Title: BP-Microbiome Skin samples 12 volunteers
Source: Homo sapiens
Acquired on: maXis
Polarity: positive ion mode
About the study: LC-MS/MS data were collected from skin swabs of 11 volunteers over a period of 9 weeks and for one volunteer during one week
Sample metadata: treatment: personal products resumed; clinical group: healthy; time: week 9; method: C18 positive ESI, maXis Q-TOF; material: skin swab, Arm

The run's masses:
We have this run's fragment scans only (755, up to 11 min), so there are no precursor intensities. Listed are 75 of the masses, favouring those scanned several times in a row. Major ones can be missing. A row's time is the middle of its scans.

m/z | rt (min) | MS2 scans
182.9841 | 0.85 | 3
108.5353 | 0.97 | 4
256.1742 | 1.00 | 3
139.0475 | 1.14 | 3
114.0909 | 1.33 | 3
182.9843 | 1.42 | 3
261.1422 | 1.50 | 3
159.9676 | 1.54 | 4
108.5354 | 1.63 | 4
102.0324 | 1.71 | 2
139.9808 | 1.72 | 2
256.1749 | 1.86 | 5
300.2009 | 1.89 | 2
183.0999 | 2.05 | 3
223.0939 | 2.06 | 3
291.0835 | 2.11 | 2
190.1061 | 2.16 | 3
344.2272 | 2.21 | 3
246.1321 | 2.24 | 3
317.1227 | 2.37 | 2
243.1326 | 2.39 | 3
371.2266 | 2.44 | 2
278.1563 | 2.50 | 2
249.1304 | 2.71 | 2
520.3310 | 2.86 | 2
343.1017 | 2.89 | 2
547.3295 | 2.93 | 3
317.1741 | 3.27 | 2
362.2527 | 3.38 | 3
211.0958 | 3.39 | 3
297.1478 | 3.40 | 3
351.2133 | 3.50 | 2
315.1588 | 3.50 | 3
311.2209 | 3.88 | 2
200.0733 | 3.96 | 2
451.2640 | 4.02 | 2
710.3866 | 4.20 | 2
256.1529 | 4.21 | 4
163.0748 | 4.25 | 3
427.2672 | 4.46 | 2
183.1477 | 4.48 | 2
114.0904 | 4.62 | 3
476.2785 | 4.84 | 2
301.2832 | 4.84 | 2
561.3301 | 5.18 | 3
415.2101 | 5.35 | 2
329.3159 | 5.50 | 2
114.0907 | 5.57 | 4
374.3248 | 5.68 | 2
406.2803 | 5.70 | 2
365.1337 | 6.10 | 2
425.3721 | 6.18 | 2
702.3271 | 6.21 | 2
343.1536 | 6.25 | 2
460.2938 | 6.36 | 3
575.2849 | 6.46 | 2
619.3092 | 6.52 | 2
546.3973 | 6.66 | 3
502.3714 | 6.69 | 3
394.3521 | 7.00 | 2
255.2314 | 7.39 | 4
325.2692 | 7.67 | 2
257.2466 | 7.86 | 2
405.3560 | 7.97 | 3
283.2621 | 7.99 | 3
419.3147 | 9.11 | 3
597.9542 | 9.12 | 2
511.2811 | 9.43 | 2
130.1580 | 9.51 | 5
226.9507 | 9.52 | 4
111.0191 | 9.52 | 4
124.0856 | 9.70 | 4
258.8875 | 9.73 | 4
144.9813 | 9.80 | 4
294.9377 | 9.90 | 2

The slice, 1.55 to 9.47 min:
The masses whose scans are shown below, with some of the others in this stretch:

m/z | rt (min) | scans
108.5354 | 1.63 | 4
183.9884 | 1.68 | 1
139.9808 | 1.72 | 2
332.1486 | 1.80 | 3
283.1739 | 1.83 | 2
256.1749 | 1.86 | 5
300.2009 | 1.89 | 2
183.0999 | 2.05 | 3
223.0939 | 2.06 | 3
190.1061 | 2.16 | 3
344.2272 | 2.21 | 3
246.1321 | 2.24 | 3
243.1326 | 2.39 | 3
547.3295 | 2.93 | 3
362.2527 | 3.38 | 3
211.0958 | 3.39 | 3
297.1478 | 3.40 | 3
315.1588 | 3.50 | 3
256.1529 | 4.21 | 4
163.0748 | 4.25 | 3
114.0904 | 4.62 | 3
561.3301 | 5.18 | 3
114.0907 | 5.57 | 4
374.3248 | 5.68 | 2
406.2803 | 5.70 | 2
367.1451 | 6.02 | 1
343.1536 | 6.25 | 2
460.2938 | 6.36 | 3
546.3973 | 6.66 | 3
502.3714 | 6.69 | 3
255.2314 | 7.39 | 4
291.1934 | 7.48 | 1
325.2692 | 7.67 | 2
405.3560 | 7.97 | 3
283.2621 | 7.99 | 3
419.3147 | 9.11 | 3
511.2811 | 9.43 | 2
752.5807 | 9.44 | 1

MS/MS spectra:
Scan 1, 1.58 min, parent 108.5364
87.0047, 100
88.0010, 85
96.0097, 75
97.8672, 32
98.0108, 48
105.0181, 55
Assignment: Likely inorganic or metal-containing ion. This scan alone may not settle the call.

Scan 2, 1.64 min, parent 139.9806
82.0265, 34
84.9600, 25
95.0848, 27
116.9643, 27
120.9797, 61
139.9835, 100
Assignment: Likely inorganic or metal-containing ion.

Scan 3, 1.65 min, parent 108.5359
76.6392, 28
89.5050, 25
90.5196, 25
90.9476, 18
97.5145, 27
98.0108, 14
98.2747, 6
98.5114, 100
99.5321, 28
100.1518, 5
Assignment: Likely inorganic or metal-containing ion. This scan alone may not settle the call.

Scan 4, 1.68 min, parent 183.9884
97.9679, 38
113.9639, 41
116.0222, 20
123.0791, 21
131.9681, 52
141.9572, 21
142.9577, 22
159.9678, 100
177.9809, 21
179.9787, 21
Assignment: Likely inorganic or metal-containing ion. This scan alone may not settle the call.

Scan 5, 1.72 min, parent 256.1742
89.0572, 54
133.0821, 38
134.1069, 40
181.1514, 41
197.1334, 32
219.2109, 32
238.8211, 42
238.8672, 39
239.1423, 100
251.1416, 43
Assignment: Composition C10H26NO6+; not identified further. This scan alone may not settle the call. Much of the strong signal is not assigned to this ion.

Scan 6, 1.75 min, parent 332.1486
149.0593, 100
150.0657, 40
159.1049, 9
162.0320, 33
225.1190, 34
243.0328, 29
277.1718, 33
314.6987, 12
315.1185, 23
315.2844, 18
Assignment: Composition C18H22NO5+; not identified further. This scan alone may not settle the call.

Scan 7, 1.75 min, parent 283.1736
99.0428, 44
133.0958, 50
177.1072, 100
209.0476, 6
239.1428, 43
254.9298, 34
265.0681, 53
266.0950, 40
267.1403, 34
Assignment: Ion formula probably C12H27O7+. This scan alone may not settle the call. Much of the strong signal is not assigned to this ion.

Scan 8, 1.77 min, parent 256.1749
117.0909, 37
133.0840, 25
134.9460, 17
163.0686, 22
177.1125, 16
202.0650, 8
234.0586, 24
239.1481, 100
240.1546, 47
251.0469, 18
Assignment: Composition C10H26NO6+; not identified further. This scan alone may not settle the call.

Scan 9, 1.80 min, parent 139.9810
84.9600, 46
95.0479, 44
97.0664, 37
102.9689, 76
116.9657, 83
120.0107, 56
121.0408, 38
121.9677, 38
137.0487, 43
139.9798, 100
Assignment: Likely inorganic or metal-containing ion. This scan alone may not settle the call.

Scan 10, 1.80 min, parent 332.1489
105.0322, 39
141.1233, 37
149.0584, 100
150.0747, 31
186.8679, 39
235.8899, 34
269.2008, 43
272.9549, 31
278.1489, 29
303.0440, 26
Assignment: Composition C18H22NO5+; not identified further. This scan alone may not settle the call. Much of the strong signal is not assigned to this ion.

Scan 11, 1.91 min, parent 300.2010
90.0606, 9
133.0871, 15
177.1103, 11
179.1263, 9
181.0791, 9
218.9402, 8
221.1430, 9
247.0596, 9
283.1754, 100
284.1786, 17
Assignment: Likely Hexaethylene glycol, OCCOCCOCCOCCOCCOCCO (C12H26O7, [M+NH4]+). Likely class: Organooxygen compounds. This scan alone may not settle the call.
Peak formulas, by exact mass: 283.1754 C12H27O7+ | 179.1263 C8H19O4+ | 133.0871 C6H13O3+
Ranked candidates for C12H26O7 [M+NH4]+: Hexaethylene glycol, OCCOCCOCCOCCOCCOCCO (0.89) | not listed (0.11)

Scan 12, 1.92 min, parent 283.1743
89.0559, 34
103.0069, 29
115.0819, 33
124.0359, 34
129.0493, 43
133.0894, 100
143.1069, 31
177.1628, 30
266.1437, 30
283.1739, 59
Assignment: Elutes with scan 11, and together they fit one molecule, C12H26O7, as [M+NH4]+ there and [M+H]+ here. So this ion is probably C12H27O7+.

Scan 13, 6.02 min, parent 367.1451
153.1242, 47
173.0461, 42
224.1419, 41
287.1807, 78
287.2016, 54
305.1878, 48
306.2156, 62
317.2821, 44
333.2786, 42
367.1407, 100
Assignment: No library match. Formula: undetermined. Neutral losses: HPO3 to 287.1807.

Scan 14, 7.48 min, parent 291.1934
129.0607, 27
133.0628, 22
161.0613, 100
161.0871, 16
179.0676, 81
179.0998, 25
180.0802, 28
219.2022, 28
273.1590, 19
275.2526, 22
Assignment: Ion formula probably C18H27O3+. Much of the strong signal is not assigned to this ion.

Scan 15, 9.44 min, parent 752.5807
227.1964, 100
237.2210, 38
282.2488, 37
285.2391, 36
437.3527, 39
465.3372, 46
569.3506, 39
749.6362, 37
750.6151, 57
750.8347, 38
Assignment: Ion formula probably C40H83NO9P+. Much of the strong signal is not assigned to this ion.

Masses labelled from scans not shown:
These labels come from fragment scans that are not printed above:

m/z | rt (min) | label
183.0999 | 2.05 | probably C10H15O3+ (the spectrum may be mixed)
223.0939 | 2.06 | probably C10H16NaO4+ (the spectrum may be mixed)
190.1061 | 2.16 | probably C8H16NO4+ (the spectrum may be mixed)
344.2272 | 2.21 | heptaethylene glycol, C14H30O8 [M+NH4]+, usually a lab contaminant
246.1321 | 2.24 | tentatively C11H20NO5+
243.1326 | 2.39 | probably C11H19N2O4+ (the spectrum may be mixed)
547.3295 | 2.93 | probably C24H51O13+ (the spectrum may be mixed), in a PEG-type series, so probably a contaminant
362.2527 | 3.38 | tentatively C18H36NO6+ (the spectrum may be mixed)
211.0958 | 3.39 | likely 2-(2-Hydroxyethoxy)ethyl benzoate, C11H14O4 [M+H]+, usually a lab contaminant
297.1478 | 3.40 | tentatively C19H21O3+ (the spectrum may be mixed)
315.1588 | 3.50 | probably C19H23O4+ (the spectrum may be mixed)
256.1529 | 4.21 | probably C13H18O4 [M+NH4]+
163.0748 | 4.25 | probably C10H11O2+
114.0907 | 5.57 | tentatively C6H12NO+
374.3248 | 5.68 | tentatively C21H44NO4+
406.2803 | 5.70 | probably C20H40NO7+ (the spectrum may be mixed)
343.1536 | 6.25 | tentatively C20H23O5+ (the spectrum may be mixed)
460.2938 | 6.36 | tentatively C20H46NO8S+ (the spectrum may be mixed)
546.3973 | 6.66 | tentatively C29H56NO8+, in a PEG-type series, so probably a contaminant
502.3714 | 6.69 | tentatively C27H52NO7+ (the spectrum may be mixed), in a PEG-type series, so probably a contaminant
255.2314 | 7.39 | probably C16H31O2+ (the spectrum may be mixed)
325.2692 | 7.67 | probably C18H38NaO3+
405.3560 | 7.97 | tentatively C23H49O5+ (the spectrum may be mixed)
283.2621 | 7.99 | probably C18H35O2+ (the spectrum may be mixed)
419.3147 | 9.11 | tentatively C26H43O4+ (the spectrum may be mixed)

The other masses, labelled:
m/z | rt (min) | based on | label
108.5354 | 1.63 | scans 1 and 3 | probably an inorganic or metal-containing ion
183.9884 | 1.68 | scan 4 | probably an inorganic or metal-containing ion
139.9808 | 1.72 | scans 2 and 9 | probably an inorganic or metal-containing ion
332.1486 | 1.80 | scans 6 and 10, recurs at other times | probably C18H22NO5+ (perhaps background, or a peak's tail)
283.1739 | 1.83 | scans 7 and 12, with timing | probably [M+H]+ of the molecule that gives 300.2009 (likely Hexaethylene glycol), usually a lab contaminant
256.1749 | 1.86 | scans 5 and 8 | probably C10H26NO6+ (the spectrum may be mixed)
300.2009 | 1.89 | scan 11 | likely Hexaethylene glycol, C12H26O7 [M+NH4]+, usually a lab contaminant
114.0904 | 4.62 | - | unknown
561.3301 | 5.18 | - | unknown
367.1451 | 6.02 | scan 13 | unknown
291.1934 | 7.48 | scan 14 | tentatively C18H27O3+ (the spectrum may be mixed)
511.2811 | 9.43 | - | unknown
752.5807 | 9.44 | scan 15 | tentatively C40H83NO9P+ (the spectrum may be mixed)

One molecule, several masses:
- At 1.89 min, 2 masses probably come from one molecule, likely Hexaethylene glycol (C12H26O7), usually a lab contaminant: 300.2009 [M+NH4]+ and 283.1739 [M+H]+.